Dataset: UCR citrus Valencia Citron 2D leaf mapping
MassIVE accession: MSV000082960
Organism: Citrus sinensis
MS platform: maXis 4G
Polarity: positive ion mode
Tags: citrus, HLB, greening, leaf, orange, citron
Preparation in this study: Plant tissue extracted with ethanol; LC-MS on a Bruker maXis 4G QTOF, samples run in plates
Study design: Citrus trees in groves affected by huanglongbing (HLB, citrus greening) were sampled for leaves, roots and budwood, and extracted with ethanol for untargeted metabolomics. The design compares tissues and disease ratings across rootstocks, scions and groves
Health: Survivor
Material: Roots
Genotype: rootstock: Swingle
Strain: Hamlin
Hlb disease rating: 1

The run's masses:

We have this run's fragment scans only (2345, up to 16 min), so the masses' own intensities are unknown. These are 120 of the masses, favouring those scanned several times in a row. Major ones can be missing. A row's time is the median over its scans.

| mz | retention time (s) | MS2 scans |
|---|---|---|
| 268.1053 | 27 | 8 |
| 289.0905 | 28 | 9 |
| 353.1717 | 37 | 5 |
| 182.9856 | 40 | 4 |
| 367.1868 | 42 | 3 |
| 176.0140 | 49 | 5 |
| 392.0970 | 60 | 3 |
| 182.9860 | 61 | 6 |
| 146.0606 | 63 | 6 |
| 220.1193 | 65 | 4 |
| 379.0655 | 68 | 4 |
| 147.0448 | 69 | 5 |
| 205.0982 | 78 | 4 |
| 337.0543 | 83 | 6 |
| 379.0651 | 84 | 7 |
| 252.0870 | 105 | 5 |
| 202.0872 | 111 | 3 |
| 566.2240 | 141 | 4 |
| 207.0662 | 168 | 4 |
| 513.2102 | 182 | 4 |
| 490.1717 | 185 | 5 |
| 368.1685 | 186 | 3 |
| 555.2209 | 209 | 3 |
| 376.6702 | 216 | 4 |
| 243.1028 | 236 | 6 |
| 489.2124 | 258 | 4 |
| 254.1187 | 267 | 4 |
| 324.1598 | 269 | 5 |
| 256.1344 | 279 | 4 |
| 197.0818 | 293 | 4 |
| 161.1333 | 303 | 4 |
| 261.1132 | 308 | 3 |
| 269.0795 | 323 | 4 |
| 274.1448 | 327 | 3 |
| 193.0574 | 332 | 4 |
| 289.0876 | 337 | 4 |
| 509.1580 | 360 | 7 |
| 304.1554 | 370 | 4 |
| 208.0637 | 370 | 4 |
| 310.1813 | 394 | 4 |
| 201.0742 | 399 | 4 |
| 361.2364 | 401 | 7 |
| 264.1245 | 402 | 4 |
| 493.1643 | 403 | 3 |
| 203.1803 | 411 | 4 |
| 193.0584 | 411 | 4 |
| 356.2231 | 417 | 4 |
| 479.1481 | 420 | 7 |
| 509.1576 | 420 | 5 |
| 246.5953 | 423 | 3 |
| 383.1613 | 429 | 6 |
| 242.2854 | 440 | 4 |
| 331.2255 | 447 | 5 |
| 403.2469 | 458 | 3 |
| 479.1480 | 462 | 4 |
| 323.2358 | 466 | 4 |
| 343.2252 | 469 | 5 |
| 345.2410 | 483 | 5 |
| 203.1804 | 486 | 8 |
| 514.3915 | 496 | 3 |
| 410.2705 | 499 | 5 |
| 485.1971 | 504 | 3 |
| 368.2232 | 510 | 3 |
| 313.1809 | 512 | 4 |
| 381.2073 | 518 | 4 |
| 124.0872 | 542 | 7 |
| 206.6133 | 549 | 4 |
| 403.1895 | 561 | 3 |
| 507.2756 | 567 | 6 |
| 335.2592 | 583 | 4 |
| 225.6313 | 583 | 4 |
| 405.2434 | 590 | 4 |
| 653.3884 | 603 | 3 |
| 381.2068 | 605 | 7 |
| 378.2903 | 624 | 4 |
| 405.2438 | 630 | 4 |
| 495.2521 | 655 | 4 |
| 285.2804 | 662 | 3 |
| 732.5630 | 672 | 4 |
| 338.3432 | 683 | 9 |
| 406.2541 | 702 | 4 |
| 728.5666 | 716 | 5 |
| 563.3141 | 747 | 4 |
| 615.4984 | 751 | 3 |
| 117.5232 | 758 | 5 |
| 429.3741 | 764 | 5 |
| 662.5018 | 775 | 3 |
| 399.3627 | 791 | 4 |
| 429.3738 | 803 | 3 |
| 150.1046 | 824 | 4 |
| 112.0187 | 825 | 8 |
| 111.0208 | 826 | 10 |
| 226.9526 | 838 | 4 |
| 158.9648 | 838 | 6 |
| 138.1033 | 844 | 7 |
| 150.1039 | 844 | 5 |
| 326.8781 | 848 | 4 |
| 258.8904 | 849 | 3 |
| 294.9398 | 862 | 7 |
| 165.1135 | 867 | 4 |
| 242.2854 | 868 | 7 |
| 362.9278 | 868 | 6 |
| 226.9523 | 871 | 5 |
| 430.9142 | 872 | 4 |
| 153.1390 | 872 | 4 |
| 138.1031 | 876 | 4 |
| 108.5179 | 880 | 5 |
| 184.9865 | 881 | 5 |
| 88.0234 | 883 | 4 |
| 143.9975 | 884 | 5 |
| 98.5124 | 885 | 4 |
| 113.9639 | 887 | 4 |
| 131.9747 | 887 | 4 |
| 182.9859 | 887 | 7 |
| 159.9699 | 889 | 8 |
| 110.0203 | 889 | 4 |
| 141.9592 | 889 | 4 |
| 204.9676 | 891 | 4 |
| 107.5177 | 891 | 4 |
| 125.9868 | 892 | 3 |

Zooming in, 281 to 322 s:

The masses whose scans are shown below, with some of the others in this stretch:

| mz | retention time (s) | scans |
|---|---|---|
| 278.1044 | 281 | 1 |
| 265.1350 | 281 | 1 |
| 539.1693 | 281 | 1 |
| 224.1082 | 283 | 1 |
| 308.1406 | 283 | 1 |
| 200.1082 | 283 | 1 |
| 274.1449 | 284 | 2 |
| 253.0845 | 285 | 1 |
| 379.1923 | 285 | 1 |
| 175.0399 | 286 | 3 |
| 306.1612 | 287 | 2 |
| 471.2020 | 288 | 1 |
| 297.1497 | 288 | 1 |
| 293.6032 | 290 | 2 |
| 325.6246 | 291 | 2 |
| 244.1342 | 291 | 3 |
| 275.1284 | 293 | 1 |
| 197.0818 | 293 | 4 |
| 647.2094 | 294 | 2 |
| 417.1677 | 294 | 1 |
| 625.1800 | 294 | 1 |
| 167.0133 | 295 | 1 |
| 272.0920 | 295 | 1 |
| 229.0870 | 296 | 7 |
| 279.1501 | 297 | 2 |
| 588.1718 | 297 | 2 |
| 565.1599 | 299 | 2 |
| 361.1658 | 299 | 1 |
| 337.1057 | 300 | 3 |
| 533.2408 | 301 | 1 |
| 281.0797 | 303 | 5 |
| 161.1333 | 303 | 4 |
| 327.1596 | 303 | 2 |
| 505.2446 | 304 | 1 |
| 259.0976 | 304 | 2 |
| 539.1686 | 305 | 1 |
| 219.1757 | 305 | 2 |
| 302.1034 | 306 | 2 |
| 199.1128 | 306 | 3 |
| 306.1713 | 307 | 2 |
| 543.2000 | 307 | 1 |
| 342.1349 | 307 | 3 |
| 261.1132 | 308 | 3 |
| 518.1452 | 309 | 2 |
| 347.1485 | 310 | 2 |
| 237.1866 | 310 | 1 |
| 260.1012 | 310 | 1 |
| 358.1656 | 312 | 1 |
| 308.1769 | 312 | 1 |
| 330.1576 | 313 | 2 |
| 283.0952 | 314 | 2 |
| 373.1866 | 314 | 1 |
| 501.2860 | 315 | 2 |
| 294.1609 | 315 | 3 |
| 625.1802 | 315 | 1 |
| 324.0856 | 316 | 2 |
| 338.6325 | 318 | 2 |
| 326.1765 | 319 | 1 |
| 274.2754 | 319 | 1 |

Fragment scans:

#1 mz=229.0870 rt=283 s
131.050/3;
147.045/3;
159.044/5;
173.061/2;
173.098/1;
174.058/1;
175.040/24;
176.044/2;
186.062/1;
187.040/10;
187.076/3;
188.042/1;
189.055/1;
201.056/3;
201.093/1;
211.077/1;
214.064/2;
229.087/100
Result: Composition C14H13O3+; not identified further. (p = 1.00).
Peak assignments:
- 131.050: C9H7O+ (C5H6O2 lost)
- 147.045: C9H7O2+ (C5H6O lost)
- 159.044: C10H7O2+ (C4H6O lost)
- 173.061: C11H9O2+ (C3H4O lost)
- 173.098: C12H13O+ (C2O2 lost)
- 175.040: C10H7O3+ (C4H6 lost)
- 187.040: C11H7O3+ (C3H6 lost)
- 187.076: C12H11O2+ (C2H2O lost)
- 189.055: C11H9O3+ (C3H4 lost)
- 201.056: C12H9O3+ (C2H4 lost)
- 201.093: C13H13O2+ (CO lost)
- 211.077: C14H11O2+ (H2O lost)
- 229.087: C14H13O3+ (precursor)

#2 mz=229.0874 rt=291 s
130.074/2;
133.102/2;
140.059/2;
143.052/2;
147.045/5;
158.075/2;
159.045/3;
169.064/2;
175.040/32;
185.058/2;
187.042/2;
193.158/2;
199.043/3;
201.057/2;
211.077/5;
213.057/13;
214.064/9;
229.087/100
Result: Ion C14H13O3+, likely [M+H]+ of C14H12O3; structure open. (p = 0.91).
Peak assignments:
- 147.045: C9H7O2+ (C5H6O lost)
- 159.045: C10H7O2+ (C4H6O lost)
- 169.064: C12H9O+ (C2H4O2 lost)
- 175.040: C10H7O3+ (C4H6 lost)
- 201.057: C12H9O3+ (C2H4 lost)
- 211.077: C14H11O2+ (H2O lost)
- 213.057: C13H9O3+ (CH4 lost)
- 229.087: C14H13O3+ (precursor)
Possible structures for C14H12O3 [M+H]+ (probability):
- 18% Seselin, CC1(C)C=Cc2c(ccc3ccc(=O)oc23)O1
- 11% Xanthyletin, CC1(C)C=Cc2cc3ccc(=O)oc3cc2O1
- 71% other

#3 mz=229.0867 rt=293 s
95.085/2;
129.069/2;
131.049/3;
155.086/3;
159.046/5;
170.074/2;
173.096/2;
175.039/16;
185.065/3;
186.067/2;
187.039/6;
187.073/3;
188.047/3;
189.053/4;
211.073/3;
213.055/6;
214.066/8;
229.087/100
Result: Ion C14H13O3+, likely [M+H]+ of C14H12O3; structure open. (p = 0.93).
Peak assignments:
- 129.069: C10H9+ (C4H4O3 lost)
- 131.049: C9H7O+ (C5H6O2 lost)
- 155.086: C12H11+ (C2H2O3 lost)
- 173.096: C12H13O+ (C2O2 lost)
- 175.039: C10H7O3+ (C4H6 lost)
- 187.039: C11H7O3+ (C3H6 lost)
- 213.055: C13H9O3+ (CH4 lost)
- 229.087: C14H13O3+ (precursor)
Possible structures for C14H12O3 [M+H]+ (probability):
- 9% Seselin, CC1(C)C=Cc2c(ccc3ccc(=O)oc23)O1
- 9% Xanthyletin, CC1(C)C=Cc2cc3ccc(=O)oc3cc2O1
- 82% other

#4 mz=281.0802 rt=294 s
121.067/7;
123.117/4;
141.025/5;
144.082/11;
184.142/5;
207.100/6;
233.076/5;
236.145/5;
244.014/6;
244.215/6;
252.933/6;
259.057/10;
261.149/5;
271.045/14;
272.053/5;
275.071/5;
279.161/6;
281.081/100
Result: Best ion formula, uncertain: C15H14NaO4+. This ion alone may not settle the call.

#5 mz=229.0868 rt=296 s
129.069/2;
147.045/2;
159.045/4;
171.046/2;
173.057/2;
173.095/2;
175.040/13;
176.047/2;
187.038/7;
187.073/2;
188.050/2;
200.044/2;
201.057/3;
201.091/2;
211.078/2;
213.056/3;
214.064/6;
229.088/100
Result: Composition C14H13O3+; not identified further. (p = 1.00).
Peak assignments:
- 129.069: C10H9+ (C4H4O3 lost)
- 147.045: C9H7O2+ (C5H6O lost)
- 159.045: C10H7O2+ (C4H6O lost)
- 171.046: C11H7O2+ (C3H6O lost)
- 173.095: C12H13O+ (C2O2 lost)
- 175.040: C10H7O3+ (C4H6 lost)
- 187.038: C11H7O3+ (C3H6 lost)
- 201.057: C12H9O3+ (C2H4 lost)
- 201.091: C13H13O2+ (CO lost)
- 211.078: C14H11O2+ (H2O lost)
- 213.056: C13H9O3+ (CH4 lost)
- 229.088: C14H13O3+ (precursor)

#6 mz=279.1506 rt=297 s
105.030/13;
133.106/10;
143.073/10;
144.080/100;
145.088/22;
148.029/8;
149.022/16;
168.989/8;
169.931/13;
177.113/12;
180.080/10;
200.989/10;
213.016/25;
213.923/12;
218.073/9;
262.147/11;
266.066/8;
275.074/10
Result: Ion C18H19N2O+, likely [M+H]+ of C18H18N2O; structure open. This scan alone may not settle the call. (p = 0.78).
Peak assignments:
- 144.080: C10H10N+ (C8H9NO lost)
- 180.080: C13H10N+ (C5H9NO lost)

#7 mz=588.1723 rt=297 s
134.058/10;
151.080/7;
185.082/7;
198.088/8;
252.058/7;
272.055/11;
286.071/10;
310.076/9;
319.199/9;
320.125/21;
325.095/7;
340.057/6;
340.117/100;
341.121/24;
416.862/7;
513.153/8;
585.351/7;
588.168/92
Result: Ion C28H30NO13+, likely [M+H]+ of C28H29NO13; structure open. This scan alone may not settle the call. (p = 0.79).
Peak assignments:
- 185.082: C9H13O4+
- 272.055: C14H10NO5+
- 286.071: C15H12NO5+
- 310.076: C10H16NO10+
- 588.168: C28H30NO13+ (precursor)

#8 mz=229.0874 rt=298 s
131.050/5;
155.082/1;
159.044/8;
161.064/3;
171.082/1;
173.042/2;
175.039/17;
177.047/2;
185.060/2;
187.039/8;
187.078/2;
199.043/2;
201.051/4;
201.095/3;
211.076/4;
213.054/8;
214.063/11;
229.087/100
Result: Ion C14H13O3+, likely [M+H]+ of C14H12O3; structure open. (p = 0.93).
Peak assignments:
- 131.050: C9H7O+ (C5H6O2 lost)
- 159.044: C10H7O2+ (C4H6O lost)
- 171.082: C12H11O+ (C2H2O2 lost)
- 175.039: C10H7O3+ (C4H6 lost)
- 185.060: C12H9O2+ (C2H4O lost)
- 187.039: C11H7O3+ (C3H6 lost)
- 211.076: C14H11O2+ (H2O lost)
- 213.054: C13H9O3+ (CH4 lost)
- 229.087: C14H13O3+ (precursor)
Possible structures for C14H12O3 [M+H]+ (probability):
- 19% Seselin, CC1(C)C=Cc2c(ccc3ccc(=O)oc23)O1
- 11% Xanthyletin, CC1(C)C=Cc2cc3ccc(=O)oc3cc2O1
- 70% other

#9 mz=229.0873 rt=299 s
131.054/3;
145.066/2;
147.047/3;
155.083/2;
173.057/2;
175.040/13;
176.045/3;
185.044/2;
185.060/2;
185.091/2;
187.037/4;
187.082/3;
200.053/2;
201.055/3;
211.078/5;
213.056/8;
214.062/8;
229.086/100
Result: Composition C14H13O3+; not identified further. This scan alone may not settle the call. (p = 0.95).
Peak assignments:
- 145.066: C10H9O+ (C4H4O2 lost)
- 175.040: C10H7O3+ (C4H6 lost)
- 185.060: C12H9O2+ (C2H4O lost)
- 201.055: C12H9O3+ (C2H4 lost)
- 211.078: C14H11O2+ (H2O lost)
- 213.056: C13H9O3+ (CH4 lost)
- 229.086: C14H13O3+ (precursor)
Possible structures (probability):
- 23% Marmesin, CC(C)(O)C1Cc2cc3ccc(=O)oc3cc2O1 as [M+H-H2O]+
- 14% Seselin, CC1(C)C=Cc2c(ccc3ccc(=O)oc23)O1 as [M+H]+
- 63% other

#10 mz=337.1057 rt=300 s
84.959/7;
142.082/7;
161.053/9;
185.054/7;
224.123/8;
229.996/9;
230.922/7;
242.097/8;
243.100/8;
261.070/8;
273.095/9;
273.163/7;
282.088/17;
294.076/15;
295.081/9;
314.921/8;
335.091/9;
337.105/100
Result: Best ion formula, uncertain: C18H18NaO5+. This ion alone may not settle the call.

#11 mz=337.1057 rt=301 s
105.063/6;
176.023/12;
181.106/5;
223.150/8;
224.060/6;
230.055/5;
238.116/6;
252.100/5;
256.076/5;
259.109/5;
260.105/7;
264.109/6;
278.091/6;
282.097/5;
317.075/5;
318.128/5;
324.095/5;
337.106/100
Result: Best ion formula, uncertain: C18H18NaO5+. This ion alone may not settle the call.

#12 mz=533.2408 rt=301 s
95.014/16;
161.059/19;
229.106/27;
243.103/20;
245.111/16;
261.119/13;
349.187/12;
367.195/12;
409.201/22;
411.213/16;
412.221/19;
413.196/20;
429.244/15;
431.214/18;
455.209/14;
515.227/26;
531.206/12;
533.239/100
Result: Composition C28H37O10+; not identified further. This scan alone may not settle the call. (p = 0.94).
Peak assignments:
- 95.014: C5H3O2+
- 161.059: C10H9O2+
- 243.103: C15H15O3+
- 349.187: C16H29O8+ (C12H8O2 lost)
- 367.195: C16H31O9+ (C12H6O lost)
- 409.201: C25H29O5+ (C3H8O5 lost)
- 413.196: C24H29O6+ (C4H8O4 lost)
- 455.209: C26H31O7+ (C2H6O3 lost)
- 515.227: C28H35O9+ (H2O lost)
- 533.239: C28H37O10+ (precursor)

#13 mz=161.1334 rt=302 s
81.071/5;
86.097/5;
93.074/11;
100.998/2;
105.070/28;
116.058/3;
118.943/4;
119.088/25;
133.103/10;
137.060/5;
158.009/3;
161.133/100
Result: Precursor loses C2H4 to 133.103, C3H6 to 119.088. Low-mass fragments fit 81.071 C6H9+. Formula: undetermined. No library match.

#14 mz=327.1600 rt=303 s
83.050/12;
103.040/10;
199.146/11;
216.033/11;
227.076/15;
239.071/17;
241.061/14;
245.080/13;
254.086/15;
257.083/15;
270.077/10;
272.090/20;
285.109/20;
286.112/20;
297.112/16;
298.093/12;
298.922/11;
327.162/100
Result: Best ion formula, uncertain: C20H23O4+. This scan alone may not settle the call.

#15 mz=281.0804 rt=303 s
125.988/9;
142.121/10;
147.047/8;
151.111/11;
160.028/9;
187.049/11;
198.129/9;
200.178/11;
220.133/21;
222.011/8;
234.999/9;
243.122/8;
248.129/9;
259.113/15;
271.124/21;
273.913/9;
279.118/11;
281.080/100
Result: Composition C15H14NaO4+; not identified further. This ion alone may not settle the call.

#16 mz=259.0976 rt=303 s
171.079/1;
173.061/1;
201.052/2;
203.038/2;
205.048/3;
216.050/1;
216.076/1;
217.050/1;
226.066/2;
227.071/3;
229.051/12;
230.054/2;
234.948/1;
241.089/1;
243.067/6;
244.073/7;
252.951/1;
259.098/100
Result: Composition C15H15O4+; not identified further. (p = 1.00). Likely class: Coumarins and derivatives.
Peak assignments:
- 173.061: C11H9O2+ (C4H6O2 lost)
- 205.048: C11H9O4+ (C4H6 lost)
- 217.050: C12H9O4+ (C3H6 lost)
- 227.071: C14H11O3+ (CH4O lost)
- 229.051: C13H9O4+ (C2H6 lost)
- 241.089: C15H13O3+ (H2O lost)
- 243.067: C14H11O4+ (CH4 lost)
- 259.098: C15H15O4+ (precursor)

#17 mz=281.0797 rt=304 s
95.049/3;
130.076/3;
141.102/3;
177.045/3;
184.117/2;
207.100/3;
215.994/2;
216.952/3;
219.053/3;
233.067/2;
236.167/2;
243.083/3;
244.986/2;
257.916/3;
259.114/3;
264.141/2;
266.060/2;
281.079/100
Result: Composition C15H14NaO4+; not identified further. This ion alone may not settle the call.

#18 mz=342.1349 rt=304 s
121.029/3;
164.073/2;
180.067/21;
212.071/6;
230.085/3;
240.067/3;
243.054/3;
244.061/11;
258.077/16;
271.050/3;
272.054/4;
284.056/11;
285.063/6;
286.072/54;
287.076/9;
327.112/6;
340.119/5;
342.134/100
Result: Ion C19H20NO5+, likely [M+H]+ of C19H19NO5; structure open. (p = 0.96). Likely class: Quinolines and derivatives.
Peak assignments:
- 121.029: C7H5O2+
- 180.067: C9H10NO3+ (C10H10O2 lost)
- 212.071: C13H10NO2+ (C6H10O3 lost)
- 240.067: C14H10NO3+ (C5H10O2 lost)
- 244.061: C13H10NO4+ (C6H10O lost)
- 258.077: C14H12NO4+ (C5H8O lost)
- 272.054: C14H10NO5+ (C5H10 lost)
- 284.056: C15H10NO5+ (C4H10 lost)
- 286.072: C15H12NO5+ (C4H8 lost)
- 342.134: C19H20NO5+ (precursor)

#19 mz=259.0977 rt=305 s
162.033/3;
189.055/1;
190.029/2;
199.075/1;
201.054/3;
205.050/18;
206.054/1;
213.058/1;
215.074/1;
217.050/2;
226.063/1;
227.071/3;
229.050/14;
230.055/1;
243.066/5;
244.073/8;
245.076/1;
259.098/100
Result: Composition C15H15O4+; not identified further. (p = 1.00).
Peak assignments:
- 189.055: C11H9O3+ (C4H6O lost)
- 199.075: C13H11O2+ (C2H4O2 lost)
- 201.054: C12H9O3+ (C3H6O lost)
- 205.050: C11H9O4+ (C4H6 lost)
- 217.050: C12H9O4+ (C3H6 lost)
- 227.071: C14H11O3+ (CH4O lost)
- 229.050: C13H9O4+ (C2H6 lost)
- 243.066: C14H11O4+ (CH4 lost)
- 259.098: C15H15O4+ (precursor)

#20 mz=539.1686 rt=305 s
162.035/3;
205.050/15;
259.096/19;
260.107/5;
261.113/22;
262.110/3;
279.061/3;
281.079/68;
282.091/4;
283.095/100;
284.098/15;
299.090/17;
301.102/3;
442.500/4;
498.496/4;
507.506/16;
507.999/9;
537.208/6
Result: Composition C30H28NaO8+; not identified further. (p = 0.98).
Peak assignments:
- 205.050: C11H9O4+
- 261.113: C15H17O4+
- 283.095: C15H16NaO4+

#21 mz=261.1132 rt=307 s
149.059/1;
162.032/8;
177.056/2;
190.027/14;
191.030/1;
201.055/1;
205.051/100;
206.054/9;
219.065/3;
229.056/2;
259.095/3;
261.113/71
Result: Ion C15H17O4+, likely [M+H]+ of C15H16O4; structure open. (p = 0.97). Likely class: Coumarins and derivatives.
Peak assignments:
- 205.051: C11H9O4+ (C4H8 lost)
- 261.113: C15H17O4+ (precursor)

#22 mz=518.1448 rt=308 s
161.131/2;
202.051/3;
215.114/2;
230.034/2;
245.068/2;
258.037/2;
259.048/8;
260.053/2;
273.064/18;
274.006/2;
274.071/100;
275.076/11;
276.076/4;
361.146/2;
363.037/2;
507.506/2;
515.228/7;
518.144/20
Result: Ion C28H24NO9+, likely [M+H]+ of C28H23NO9; structure open. (p = 0.95). Likely class: Quinolines and derivatives.
Peak assignments:
- 274.071: C14H12NO5+
- 518.144: C28H24NO9+ (precursor)
Possible structures for C28H23NO9 [M+H]+ (probability):
- 25% COc1cc(O)c2c(=O)c3ccc(O)c(OC4c5c(ccc6ccc(=O)oc56)OC(C)(C)C4O)c3[nH]c2c1
- 3% Cn1c2cc(O)cc(O)c2c(=O)c2ccc(O)c(OC3c4c(ccc5ccc(=O)oc45)OC(C)(C)C3O)c21 (in silico)
- 72% other

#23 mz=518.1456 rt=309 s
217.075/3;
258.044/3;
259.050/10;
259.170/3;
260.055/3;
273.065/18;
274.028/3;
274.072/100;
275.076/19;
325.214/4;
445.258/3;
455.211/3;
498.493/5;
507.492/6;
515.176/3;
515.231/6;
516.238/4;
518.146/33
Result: Ion C28H24NO9+, likely [M+H]+ of C28H23NO9; structure open. (p = 0.94). Likely class: Quinolines and derivatives.
Peak assignments:
- 274.072: C14H12NO5+
- 518.146: C28H24NO9+ (precursor)
Possible structures for C28H23NO9 [M+H]+ (probability):
- 25% COc1cc(O)c2c(=O)c3ccc(O)c(OC4c5c(ccc6ccc(=O)oc56)OC(C)(C)C4O)c3[nH]c2c1
- 3% Cn1c2cc(O)cc(O)c2c(=O)c2ccc(O)c(OC3c4c(ccc5ccc(=O)oc45)OC(C)(C)C3O)c21 (in silico)
- 72% other

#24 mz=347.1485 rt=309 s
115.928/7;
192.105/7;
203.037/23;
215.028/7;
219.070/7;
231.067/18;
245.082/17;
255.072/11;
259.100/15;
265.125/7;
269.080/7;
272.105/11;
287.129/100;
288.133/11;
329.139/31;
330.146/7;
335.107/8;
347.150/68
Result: Ion C19H23O6+, likely [M+H]+ of C19H22O6; structure open. (p = 0.74).
Peak assignments:
- 231.067: C13H11O4+ (C6H12O2 lost)
- 245.082: C14H13O4+ (C5H10O2 lost)
- 265.125: C18H17O2+
- 269.080: C16H13O4+
- 287.129: C17H19O4+ (C2H4O2 lost)
- 329.139: C19H21O5+ (H2O lost)
- 347.150: C19H23O6+ (precursor)
Possible structures for C19H22O6 [M+H]+ (probability):
- 38% COc1cc2c(c3oc(=O)c(CCC(=O)O)c(C)c13)CCC(C)(C)O2
- 6% CCCC(O)CC1=C(C(C)=O)C(=O)c2c(OC)cc(OC)cc2C1=O
- 56% other

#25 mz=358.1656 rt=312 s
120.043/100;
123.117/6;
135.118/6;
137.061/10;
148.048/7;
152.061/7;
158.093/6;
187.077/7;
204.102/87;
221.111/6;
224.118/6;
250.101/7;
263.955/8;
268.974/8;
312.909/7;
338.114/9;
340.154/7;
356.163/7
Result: Best ion formula, uncertain: C20H24NO5+. (p = 0.84).
Peak assignments:
- 123.117: C9H15+
- 135.118: C10H15+
- 137.061: C8H9O2+
- 187.077: C12H11O2+ (C8H13NO3 lost)
- 204.102: C12H14NO2+ (C8H10O3 lost)
- 340.154: C20H22NO4+ (H2O lost)

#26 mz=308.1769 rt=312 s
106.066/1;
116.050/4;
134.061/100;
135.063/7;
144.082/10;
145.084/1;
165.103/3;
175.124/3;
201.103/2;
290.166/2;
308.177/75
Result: [M+H]+ of C19H21N3O, probably Evodiamide, CNc1ccccc1C(=O)N(C)CCc1c[nH]c2ccccc12. (p = 0.74).
Peak assignments:
- 134.061: C8H8NO+ (piece *C(=O)c1ccccc1NC)
- 144.082: C10H10N+ (piece *CCc1c[nH]c2ccccc12)
- 308.177: C19H22N3O+ (precursor)
Possible structures for C19H21N3O [M+H]+ (probability):
- 74% Evodiamide, CNc1ccccc1C(=O)N(C)CCc1c[nH]c2ccccc12
- 26% other

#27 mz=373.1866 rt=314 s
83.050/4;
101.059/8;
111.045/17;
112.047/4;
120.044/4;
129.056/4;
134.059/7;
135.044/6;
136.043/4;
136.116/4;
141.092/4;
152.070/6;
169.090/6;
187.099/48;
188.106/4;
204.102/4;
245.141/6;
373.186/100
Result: Composition C18H29O8+; not identified further. This scan alone may not settle the call. (p = 0.94).
Peak assignments:
- 83.050: C5H7O+
- 111.045: C6H7O2+
- 129.056: C6H9O3+
- 135.044: C8H7O2+
- 141.092: C8H13O2+
- 187.099: C9H15O4+ (C9H14O4 lost)
- 245.141: C12H21O5+ (C6H8O3 lost)
- 373.186: C18H29O8+ (precursor)

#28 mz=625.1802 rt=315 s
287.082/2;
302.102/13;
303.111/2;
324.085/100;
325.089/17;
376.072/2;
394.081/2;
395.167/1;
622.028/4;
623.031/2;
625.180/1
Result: Composition C32H30N2NaO10+; not identified further. (p = 0.98) Likely class: Quinolines and derivatives.

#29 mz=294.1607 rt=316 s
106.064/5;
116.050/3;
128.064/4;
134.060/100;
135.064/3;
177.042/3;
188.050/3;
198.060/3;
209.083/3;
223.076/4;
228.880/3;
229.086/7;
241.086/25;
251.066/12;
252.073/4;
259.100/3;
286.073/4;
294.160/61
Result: [M+H]+ of C18H19N3O, probably N-[2-(1H-indol-3-yl)ethyl]-2-(methylamino)benzamide, CNc1ccccc1C(=O)NCCc1c[nH]c2ccccc12. (p = 0.76). Likely class: Indoles and derivatives. This scan alone may not settle the call.
Peak assignments:
- 134.060: C8H8NO+ (piece *C(=O)c1ccccc1NC)
- 294.160: C18H20N3O+ (precursor)
Possible structures for C18H19N3O [M+H]+ (probability):
- 76% N-[2-(1H-indol-3-yl)ethyl]-2-(methylamino)benzamide, CNc1ccccc1C(=O)NCCc1c[nH]c2ccccc12
- 24% other

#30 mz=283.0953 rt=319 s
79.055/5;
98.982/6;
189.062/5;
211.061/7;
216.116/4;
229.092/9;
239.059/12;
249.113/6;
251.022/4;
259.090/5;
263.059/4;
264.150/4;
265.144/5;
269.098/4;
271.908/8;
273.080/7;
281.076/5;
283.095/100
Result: Best ion formula, uncertain: C15H16NaO4+. This ion alone may not settle the call.

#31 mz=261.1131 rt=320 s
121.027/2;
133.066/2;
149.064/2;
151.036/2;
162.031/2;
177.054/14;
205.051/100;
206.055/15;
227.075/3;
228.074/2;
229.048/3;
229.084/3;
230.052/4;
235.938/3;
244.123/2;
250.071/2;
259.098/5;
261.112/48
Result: Ion C15H17O4+, likely [M+H]+ of C15H16O4; structure open. This scan alone may not settle the call. (p = 0.87).
Peak assignments:
- 177.054: C10H9O3+ (C5H8O lost)
- 205.051: C11H9O4+ (C4H8 lost)
- 261.112: C15H17O4+ (precursor)

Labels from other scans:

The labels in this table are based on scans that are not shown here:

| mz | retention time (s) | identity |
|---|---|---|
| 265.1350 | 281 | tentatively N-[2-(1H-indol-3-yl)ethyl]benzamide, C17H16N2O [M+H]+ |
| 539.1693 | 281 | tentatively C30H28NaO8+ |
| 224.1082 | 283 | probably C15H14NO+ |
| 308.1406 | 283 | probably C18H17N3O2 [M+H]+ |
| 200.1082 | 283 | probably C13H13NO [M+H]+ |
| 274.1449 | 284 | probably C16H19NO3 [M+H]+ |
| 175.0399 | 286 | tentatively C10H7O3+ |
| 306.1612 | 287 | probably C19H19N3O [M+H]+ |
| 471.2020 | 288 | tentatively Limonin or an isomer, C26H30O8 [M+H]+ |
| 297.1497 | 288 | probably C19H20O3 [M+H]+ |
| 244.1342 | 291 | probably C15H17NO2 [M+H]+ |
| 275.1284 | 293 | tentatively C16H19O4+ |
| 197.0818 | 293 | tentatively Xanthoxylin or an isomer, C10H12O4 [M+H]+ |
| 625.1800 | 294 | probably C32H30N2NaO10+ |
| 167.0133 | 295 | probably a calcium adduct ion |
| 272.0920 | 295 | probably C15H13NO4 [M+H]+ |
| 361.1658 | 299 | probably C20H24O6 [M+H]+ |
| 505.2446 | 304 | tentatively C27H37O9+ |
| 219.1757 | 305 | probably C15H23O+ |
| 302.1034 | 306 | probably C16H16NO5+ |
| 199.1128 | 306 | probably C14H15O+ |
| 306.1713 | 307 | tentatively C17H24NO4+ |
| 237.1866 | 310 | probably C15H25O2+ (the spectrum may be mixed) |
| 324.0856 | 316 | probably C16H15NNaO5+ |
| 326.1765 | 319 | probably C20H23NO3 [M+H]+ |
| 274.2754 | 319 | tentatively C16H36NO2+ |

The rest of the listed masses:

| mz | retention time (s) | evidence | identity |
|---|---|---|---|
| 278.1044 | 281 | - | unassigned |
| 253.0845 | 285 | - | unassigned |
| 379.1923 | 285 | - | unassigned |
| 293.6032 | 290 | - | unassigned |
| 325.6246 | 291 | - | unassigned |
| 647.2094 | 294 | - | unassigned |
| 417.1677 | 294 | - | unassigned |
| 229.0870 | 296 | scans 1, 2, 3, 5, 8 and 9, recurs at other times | probably C14H12O3 [M+H]+ (perhaps background, or a peak's tail) |
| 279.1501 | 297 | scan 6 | probably C18H18N2O [M+H]+ |
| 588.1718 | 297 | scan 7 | probably C28H29NO13 [M+H]+ |
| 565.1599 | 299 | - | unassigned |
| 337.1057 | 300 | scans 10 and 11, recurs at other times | tentatively C18H18NaO5+ (perhaps background, or a peak's tail) |
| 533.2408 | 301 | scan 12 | probably C28H37O10+ |
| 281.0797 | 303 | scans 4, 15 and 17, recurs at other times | tentatively C15H14NaO4+ (perhaps background, or a peak's tail) |
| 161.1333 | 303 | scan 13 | unassigned |
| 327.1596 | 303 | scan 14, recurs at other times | tentatively C20H23O4+ (perhaps background, or a peak's tail) |
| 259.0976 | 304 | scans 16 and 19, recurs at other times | C15H15O4+ (perhaps background, or a peak's tail) |
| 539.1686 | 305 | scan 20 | C30H28NaO8+ |
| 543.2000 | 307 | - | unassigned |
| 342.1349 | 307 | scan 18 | probably C19H19NO5 [M+H]+ |
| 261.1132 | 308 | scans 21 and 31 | probably C15H16O4 [M+H]+ |
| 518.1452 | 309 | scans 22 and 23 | probably C28H23NO9 [M+H]+ |
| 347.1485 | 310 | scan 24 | probably C19H22O6 [M+H]+ |
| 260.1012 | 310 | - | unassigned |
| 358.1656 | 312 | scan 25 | tentatively C20H24NO5+ |
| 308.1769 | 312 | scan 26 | likely Evodiamide, C19H21N3O [M+H]+ |
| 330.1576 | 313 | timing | probably [M+Na]+ of the molecule that gives 308.1769 (likely Evodiamide) |
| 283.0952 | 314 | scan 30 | tentatively C15H16NaO4+ |
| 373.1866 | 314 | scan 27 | probably C18H29O8+ |
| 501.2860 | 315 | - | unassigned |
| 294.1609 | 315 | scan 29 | likely N-[2-(1H-indol-3-yl)ethyl]-2-(methylamino)benzamide, C18H19N3O [M+H]+ |
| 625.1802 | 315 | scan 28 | C32H30N2NaO10+ |
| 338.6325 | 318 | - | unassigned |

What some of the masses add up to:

- At 312 s, 2 masses probably come from one molecule, likely Evodiamide (C19H21N3O): 308.1769 [M+H]+ and 330.1576 [M+Na]+.